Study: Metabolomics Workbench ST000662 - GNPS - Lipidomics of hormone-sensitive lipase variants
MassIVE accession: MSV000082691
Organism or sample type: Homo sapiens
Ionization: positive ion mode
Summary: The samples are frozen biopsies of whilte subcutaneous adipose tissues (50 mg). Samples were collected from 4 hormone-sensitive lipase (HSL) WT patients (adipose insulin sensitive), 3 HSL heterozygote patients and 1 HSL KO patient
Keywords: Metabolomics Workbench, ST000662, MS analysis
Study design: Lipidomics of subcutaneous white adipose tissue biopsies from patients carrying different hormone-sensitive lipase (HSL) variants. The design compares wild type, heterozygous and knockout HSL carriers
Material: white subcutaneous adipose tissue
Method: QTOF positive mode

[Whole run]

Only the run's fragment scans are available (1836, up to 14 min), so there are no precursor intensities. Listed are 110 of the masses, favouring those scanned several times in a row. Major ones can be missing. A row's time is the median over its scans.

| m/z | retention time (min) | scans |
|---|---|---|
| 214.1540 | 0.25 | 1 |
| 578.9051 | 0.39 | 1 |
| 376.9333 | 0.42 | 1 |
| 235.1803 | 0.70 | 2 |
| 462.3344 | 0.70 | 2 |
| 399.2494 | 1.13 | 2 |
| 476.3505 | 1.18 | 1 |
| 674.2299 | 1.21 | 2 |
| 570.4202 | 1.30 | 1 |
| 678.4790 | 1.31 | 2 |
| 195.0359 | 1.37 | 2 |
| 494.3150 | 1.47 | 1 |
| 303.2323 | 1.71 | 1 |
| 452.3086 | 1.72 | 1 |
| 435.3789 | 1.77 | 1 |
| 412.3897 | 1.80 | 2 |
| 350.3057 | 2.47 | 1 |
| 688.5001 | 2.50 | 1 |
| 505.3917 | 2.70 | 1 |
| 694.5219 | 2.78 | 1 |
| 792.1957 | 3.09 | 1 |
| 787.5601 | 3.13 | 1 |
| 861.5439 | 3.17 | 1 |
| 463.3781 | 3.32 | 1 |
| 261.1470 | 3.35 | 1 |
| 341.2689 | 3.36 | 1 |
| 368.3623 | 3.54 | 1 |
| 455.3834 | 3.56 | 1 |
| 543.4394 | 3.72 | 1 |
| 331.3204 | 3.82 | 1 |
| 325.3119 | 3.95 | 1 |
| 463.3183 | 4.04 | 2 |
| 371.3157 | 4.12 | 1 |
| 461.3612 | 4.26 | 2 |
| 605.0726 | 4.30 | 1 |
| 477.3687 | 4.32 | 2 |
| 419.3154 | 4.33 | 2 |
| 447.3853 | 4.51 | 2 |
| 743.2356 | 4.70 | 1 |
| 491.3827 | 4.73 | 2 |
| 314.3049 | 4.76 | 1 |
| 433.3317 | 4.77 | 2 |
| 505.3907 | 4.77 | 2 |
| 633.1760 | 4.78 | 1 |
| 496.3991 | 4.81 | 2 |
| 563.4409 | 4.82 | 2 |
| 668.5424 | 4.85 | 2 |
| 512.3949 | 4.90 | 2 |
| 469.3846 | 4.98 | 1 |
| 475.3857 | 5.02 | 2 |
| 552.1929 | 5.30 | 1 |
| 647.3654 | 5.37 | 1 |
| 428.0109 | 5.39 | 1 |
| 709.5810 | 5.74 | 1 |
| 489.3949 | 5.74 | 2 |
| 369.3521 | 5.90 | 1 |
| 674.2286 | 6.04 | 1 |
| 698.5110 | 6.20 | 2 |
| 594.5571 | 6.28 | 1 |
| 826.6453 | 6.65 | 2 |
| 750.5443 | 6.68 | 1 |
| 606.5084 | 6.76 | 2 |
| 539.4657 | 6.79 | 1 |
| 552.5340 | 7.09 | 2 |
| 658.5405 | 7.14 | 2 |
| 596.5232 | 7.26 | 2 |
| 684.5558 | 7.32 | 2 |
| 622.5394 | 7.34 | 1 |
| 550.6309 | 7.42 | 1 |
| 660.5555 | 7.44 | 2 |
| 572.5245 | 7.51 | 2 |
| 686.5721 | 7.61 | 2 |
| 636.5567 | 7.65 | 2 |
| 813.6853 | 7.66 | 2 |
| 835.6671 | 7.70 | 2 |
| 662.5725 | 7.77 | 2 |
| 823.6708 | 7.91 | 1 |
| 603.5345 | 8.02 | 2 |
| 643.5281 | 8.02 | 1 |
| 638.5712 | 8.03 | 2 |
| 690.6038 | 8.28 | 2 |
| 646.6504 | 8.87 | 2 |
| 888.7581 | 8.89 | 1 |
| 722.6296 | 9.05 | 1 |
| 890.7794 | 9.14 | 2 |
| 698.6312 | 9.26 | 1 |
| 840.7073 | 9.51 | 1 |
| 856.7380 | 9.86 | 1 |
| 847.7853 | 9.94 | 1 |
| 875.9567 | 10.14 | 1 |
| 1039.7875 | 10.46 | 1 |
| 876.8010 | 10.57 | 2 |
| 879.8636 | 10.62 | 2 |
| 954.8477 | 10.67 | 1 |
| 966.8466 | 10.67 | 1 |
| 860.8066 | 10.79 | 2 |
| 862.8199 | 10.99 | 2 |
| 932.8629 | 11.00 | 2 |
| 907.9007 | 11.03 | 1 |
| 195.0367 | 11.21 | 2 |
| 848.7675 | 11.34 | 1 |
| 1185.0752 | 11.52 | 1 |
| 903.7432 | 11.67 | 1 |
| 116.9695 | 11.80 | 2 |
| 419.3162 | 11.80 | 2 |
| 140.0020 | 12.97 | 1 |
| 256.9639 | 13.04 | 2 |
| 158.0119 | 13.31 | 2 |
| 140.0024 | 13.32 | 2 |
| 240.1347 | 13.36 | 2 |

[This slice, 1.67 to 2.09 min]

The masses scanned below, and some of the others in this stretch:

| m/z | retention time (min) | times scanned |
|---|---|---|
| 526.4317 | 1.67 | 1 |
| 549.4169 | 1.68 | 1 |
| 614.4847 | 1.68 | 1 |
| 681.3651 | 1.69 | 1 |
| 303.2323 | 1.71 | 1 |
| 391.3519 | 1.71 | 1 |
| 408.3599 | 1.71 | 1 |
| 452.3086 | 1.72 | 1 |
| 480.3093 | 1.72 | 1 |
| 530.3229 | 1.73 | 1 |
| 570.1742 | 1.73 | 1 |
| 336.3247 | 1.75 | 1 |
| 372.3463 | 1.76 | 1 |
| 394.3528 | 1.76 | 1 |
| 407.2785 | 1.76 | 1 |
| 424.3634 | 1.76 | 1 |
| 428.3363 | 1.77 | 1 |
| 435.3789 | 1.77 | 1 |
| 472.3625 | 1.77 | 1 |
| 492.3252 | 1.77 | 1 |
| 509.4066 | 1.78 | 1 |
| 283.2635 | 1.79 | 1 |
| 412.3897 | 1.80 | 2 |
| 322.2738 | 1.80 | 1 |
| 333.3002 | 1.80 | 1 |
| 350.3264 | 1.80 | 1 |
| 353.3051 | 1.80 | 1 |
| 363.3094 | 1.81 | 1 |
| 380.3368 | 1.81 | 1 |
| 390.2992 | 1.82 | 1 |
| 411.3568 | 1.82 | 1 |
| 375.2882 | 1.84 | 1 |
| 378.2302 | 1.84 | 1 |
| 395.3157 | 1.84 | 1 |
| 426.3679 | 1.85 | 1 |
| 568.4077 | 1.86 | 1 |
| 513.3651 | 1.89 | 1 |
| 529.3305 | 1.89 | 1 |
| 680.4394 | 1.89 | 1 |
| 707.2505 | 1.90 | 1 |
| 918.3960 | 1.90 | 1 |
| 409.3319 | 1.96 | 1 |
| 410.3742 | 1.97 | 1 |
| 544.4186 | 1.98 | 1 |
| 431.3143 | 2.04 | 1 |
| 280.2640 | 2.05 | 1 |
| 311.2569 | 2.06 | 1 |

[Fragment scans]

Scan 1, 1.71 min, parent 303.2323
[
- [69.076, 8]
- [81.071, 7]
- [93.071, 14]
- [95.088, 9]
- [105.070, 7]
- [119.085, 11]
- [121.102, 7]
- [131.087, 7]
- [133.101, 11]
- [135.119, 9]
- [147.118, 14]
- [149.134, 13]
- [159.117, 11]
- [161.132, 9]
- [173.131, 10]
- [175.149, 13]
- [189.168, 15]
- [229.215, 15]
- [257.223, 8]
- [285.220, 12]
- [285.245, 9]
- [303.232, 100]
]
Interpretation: The ion is C20H31O2+.

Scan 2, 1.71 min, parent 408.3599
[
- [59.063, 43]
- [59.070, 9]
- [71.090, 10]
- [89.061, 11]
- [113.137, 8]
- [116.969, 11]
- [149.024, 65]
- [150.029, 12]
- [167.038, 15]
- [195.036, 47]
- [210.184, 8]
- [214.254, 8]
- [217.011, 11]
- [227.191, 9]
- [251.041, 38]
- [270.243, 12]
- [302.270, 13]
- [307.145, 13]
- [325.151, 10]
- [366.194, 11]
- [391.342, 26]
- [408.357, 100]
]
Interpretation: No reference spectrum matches. No formula scored well. By mass alone: 89.061 C4H9O2+.

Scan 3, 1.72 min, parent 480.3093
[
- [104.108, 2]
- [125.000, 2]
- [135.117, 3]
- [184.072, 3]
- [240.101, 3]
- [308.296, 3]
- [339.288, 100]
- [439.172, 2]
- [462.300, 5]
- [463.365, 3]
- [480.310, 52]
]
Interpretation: [M+H]+ of LPE 18:1, C23H46NO7P (rule-based lipid annotation).
Assigned peaks:
  462.300 = C23H45NO6P+
  480.310 = precursor

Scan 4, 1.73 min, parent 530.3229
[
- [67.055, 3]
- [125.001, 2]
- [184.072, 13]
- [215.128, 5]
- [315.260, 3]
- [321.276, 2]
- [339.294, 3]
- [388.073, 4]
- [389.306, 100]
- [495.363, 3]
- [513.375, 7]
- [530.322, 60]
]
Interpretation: Tentative composition C27H49NO7P+. Class: Glycerophospholipids.
Assigned peaks:
  215.128 = C11H19O4+
  389.306 = C25H41O3+
  530.322 = precursor

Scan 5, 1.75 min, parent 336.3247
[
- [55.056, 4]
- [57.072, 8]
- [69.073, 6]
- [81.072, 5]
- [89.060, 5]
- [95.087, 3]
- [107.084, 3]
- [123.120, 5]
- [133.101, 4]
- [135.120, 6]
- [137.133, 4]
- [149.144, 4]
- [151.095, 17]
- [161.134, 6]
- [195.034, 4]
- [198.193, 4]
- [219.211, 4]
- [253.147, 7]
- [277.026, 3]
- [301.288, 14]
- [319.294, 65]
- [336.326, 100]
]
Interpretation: Tentative composition C22H42NO+. This scan alone may not settle the call.

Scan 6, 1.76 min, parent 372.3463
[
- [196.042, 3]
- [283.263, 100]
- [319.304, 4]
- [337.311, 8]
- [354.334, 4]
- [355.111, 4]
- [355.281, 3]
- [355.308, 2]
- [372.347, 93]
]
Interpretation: Tentative composition C22H46NO3+. Another ion of the same compound would help confirm this.
Assigned peaks:
  283.263 = C18H35O2+
  337.311 = C22H41O2+
  372.347 = precursor

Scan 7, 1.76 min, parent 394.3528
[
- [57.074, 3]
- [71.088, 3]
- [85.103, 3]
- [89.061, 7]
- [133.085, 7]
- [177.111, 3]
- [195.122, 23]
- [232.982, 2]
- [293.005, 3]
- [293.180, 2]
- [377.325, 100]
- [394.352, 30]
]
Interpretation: Tentative composition C21H48NO5+. This spectrum alone may not be enough to confirm it.
Assigned peaks:
  195.122 = C8H19O5+
  377.325 = C21H45O5+
  394.352 = precursor
Structure candidates for C21H44O5 [M+NH4]+, most likely first:
  2-[2-[2-(2-tridecoxyethoxy)ethoxy]ethoxy]ethanol, CCCCCCCCCCCCCOCCOCCOCCOCCO: 0.10
  something else: 0.90

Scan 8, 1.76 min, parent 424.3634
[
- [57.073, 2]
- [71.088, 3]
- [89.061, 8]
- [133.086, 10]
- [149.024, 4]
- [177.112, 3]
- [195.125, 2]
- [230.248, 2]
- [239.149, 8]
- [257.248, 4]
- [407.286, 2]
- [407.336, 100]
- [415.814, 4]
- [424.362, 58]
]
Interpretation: Likely Laureth-5, CCCCCCCCCCCCOCCOCCOCCOCCOCCO or a close isomer (C22H46O6, [M+NH4]+). Class: Organooxygen compounds.
Assigned peaks:
  239.149 = C10H23O6+
  407.336 = C22H47O6+
  424.362 = precursor

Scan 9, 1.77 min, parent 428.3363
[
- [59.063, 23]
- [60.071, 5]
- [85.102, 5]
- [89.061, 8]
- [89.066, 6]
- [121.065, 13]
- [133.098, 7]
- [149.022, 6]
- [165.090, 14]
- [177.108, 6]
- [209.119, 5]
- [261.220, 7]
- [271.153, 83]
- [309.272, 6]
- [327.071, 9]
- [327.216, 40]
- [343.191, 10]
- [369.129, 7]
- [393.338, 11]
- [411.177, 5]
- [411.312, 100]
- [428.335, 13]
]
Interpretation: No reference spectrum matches. Formula candidates: C24H46NO5+, score 0.87. The first would be C24H42O5 as [M+NH4]+. Under C24H46NO5+: assigned ions: 411.312 C24H43O5+, 327.216 C18H31O5+, 271.153 C14H23O5+, 209.119 C12H17O3+, 121.065 C8H9O+, 85.102 C6H13+. Losses from the precursor: NH3 to 411.312.

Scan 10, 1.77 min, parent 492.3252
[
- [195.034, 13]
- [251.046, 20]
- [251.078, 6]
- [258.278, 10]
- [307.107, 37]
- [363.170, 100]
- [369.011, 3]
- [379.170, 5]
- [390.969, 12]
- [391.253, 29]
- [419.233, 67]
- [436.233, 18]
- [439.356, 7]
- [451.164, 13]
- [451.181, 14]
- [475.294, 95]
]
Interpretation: Tentative composition C28H47NO4P+. Another ion of the same compound would help confirm this.

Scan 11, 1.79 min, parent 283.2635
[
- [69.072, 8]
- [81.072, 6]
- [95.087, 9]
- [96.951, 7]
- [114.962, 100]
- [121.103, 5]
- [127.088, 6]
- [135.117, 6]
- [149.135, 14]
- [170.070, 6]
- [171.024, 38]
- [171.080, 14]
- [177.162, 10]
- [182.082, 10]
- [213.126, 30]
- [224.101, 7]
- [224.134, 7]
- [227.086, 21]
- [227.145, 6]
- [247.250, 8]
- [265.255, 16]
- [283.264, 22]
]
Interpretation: Tentative composition C18H35O2+. Much of the strong signal is not assigned to this ion.

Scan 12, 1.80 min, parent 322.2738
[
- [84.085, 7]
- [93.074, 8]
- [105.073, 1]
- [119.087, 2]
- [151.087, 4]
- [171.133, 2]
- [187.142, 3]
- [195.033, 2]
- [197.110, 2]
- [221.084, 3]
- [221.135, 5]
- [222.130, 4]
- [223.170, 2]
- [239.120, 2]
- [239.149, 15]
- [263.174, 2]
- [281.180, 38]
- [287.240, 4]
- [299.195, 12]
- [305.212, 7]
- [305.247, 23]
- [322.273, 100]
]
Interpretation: The ion is C20H36NO2+.

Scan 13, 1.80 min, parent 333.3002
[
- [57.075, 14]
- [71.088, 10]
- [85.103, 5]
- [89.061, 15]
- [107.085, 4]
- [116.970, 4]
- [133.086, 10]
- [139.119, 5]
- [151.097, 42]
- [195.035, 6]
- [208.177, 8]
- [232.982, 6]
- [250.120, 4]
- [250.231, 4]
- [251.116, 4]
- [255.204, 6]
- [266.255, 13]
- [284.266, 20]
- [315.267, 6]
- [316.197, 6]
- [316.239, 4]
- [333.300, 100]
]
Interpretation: Ion C19H41O4+, likely [M+H]+ of C19H40O4; structure open.

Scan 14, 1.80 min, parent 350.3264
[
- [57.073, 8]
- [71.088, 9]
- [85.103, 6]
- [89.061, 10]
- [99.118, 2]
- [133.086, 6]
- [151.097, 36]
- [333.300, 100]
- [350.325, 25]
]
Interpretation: Comes out with scan 13, and the two masses fit one molecule, C19H40O4, as [M+H]+ there and [M+NH4]+ here. [M+NH4]+ of C19H40O4; a weak lead is 2-[2-(2-tridecoxyethoxy)ethoxy]ethanol, CCCCCCCCCCCCCOCCOCCOCCO or something close to it.
Assigned peaks:
  151.097 = C6H15O4+
  333.300 = C19H41O4+
  350.325 = precursor
Structure candidates for C19H40O4 [M+NH4]+, most likely first:
  2-[2-(2-tridecoxyethoxy)ethoxy]ethanol, CCCCCCCCCCCCCOCCOCCOCCO: 0.35
  2-[2-[2-(11-methyldodecoxy)ethoxy]ethoxy]ethanol, CC(C)CCCCCCCCCCOCCOCCOCCO: 0.05
  something else: 0.60

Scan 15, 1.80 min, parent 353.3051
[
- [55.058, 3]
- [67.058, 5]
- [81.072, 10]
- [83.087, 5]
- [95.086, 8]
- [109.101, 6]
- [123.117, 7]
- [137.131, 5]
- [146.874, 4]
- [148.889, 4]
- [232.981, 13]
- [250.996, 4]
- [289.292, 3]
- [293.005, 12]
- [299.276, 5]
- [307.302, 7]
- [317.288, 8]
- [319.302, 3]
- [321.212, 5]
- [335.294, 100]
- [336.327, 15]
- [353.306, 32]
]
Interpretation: Ion C22H41O3+, likely [M+H]+ of C22H40O3; structure open.
Assigned peaks:
  95.086 = C7H11+
  109.101 = C8H13+
  123.117 = C9H15+
  307.302 = C21H39O+
  335.294 = C22H39O2+
  353.306 = precursor

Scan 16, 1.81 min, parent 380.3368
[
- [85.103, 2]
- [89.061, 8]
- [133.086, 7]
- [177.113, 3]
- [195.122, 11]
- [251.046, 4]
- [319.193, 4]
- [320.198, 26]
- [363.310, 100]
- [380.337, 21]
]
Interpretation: Likely 3,6,9,12-Tetraoxatetracosan-1-ol, CCCCCCCCCCCCOCCOCCOCCOCCO or a close isomer (C20H42O5, [M+NH4]+). Class: Organooxygen compounds.
Assigned peaks:
  195.122 = C8H19O5+
  363.310 = C20H43O5+
  380.337 = precursor

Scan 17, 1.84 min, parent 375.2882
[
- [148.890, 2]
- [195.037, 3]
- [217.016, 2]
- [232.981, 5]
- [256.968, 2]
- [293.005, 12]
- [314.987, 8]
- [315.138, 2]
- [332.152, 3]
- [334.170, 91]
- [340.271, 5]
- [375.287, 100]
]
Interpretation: Appears at about the same time as scan 15, and the two masses fit one molecule, C22H40O3, as [M+H]+ there and [M+Na]+ here. So this ion is probably C22H40NaO3+.

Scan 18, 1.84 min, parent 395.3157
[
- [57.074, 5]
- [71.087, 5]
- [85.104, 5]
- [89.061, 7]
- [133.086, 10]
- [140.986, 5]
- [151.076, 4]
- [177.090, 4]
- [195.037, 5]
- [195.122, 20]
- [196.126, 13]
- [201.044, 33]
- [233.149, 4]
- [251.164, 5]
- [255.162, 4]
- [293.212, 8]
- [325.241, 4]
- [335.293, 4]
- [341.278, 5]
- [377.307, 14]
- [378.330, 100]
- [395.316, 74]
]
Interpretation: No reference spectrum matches. No formula scored well. Losses from the precursor: H2O to 377.307. By mass alone: 133.086 C6H13O3+.

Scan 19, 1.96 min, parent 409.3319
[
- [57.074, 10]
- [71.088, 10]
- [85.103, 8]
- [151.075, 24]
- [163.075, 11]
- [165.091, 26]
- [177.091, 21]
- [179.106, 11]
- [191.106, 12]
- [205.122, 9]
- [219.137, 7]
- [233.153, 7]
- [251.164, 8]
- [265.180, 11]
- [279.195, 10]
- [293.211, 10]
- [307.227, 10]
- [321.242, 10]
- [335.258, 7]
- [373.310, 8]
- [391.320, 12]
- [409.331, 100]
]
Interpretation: Level 4: C25H45O4+.
Assigned peaks:
  151.075 = C9H11O2+
  163.075 = C10H11O2+
  165.091 = C10H13O2+
  177.091 = C11H13O2+
  179.106 = C11H15O2+
  191.106 = C12H15O2+
  205.122 = C13H17O2+
  219.137 = C14H19O2+
  251.164 = C15H23O3+
  265.180 = C16H25O3+
  279.195 = C17H27O3+
  293.211 = C18H29O3+
  307.227 = C19H31O3+
  321.242 = C20H33O3+
  335.258 = C21H35O3+
  373.310 = C25H41O2+
  391.320 = C25H43O3+
  409.331 = precursor

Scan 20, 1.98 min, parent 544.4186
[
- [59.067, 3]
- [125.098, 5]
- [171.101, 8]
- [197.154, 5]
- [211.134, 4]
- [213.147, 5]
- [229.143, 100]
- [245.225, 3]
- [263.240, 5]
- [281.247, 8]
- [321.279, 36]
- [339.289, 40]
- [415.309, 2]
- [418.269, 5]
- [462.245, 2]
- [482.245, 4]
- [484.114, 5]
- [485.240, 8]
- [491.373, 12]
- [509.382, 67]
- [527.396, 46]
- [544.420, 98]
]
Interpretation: Ion C30H58NO7+, likely [M+NH4]+ of C30H54O7; structure open. Class: Fatty Acyls.
Assigned peaks:
  171.101 = C9H15O3+
  197.154 = C12H21O2+
  211.134 = C12H19O3+
  229.143 = C12H21O4+
  281.247 = C18H33O2+
  321.279 = C21H37O2+
  339.289 = C21H39O3+
  491.373 = C30H51O5+
  527.396 = C30H55O7+
  544.420 = precursor

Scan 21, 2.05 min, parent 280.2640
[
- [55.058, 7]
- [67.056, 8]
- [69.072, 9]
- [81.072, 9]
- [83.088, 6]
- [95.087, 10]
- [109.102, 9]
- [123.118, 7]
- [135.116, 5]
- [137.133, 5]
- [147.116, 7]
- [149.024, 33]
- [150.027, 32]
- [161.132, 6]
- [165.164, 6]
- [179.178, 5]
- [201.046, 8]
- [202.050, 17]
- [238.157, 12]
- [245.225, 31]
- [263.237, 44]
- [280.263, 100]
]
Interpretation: The ion is C18H34NO+.

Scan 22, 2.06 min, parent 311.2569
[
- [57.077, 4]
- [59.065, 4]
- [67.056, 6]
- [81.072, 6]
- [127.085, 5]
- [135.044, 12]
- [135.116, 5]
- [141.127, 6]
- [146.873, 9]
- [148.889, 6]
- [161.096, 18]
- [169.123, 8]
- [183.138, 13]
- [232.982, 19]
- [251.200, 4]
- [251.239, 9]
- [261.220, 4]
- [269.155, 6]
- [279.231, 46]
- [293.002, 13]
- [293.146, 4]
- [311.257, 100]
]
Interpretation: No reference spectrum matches. No formula scored well. Losses from the precursor: CH4O to 279.231.

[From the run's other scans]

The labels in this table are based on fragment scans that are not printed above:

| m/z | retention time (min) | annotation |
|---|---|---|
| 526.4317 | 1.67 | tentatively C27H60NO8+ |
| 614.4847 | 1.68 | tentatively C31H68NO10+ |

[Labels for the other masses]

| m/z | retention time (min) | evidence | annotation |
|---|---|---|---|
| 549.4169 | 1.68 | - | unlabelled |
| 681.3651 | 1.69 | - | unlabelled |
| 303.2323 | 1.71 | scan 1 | probably C20H31O2+ |
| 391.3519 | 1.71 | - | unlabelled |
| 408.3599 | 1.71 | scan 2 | unlabelled |
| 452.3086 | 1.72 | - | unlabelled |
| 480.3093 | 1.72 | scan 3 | LPE 18:1, C23H46NO7P [M+H]+ |
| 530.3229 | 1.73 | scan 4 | tentatively C27H49NO7P+ |
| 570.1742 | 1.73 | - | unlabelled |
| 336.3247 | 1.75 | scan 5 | tentatively C22H42NO+ |
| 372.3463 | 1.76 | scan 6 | tentatively C22H46NO3+ |
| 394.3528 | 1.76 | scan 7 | tentatively C21H48NO5+ |
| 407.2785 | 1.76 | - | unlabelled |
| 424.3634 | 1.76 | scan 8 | likely Laureth-5 or an isomer, C22H46O6 [M+NH4]+, usually a lab contaminant |
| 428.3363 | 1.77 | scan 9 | unlabelled |
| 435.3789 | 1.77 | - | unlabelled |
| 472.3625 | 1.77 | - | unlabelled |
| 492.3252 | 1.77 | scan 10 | tentatively C28H47NO4P+ |
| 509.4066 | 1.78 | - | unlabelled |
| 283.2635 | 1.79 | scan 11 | tentatively C18H35O2+ (the spectrum may be mixed) |
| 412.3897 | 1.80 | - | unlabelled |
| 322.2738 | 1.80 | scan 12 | probably C20H36NO2+ |
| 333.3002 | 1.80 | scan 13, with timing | probably [M+H]+ of the molecule that gives 350.3264 (tentatively 2-[2-(2-tridecoxyethoxy)ethoxy]ethanol or an isomer), usually a lab contaminant |
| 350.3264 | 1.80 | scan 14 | tentatively 2-[2-(2-tridecoxyethoxy)ethoxy]ethanol or an isomer, C19H40O4 [M+NH4]+, usually a lab contaminant |
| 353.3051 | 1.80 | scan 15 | probably C22H40O3 [M+H]+ |
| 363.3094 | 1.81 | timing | probably [M+H]+ of the molecule that gives 380.3368 (likely 3,6,9,12-Tetraoxatetracosan-1-ol or an isomer), usually a lab contaminant |
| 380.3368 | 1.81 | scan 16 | likely 3,6,9,12-Tetraoxatetracosan-1-ol or an isomer, C20H42O5 [M+NH4]+, usually a lab contaminant |
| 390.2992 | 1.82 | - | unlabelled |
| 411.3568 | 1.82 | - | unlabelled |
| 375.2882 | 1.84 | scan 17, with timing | probably [M+Na]+ of the molecule that gives 353.3051 (C22H40O3) |
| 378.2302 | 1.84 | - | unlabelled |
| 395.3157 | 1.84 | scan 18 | unlabelled |
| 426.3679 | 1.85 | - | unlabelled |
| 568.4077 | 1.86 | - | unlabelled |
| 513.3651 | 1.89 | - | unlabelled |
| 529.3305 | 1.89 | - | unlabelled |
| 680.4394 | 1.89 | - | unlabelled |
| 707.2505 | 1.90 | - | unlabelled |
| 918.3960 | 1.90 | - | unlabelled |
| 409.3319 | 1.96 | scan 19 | C25H45O4+ |
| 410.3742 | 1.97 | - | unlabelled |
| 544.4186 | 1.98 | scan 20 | probably C30H54O7 [M+NH4]+ |
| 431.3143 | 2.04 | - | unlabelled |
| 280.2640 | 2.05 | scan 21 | probably C18H34NO+ |
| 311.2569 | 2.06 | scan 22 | unlabelled |

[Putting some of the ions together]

- At 1.80 min, 2 masses probably come from one molecule, tentatively 2-[2-(2-tridecoxyethoxy)ethoxy]ethanol or an isomer (C19H40O4), usually a lab contaminant: 350.3264 [M+NH4]+ and 333.3002 [M+H]+.
- At 1.80 min, 2 masses probably come from one molecule, C22H40O3: 353.3051 [M+H]+ and 375.2882 [M+Na]+.
- At 1.81 min, 2 masses probably come from one molecule, likely 3,6,9,12-Tetraoxatetracosan-1-ol or an isomer (C20H42O5), usually a lab contaminant: 380.3368 [M+NH4]+ and 363.3094 [M+H]+.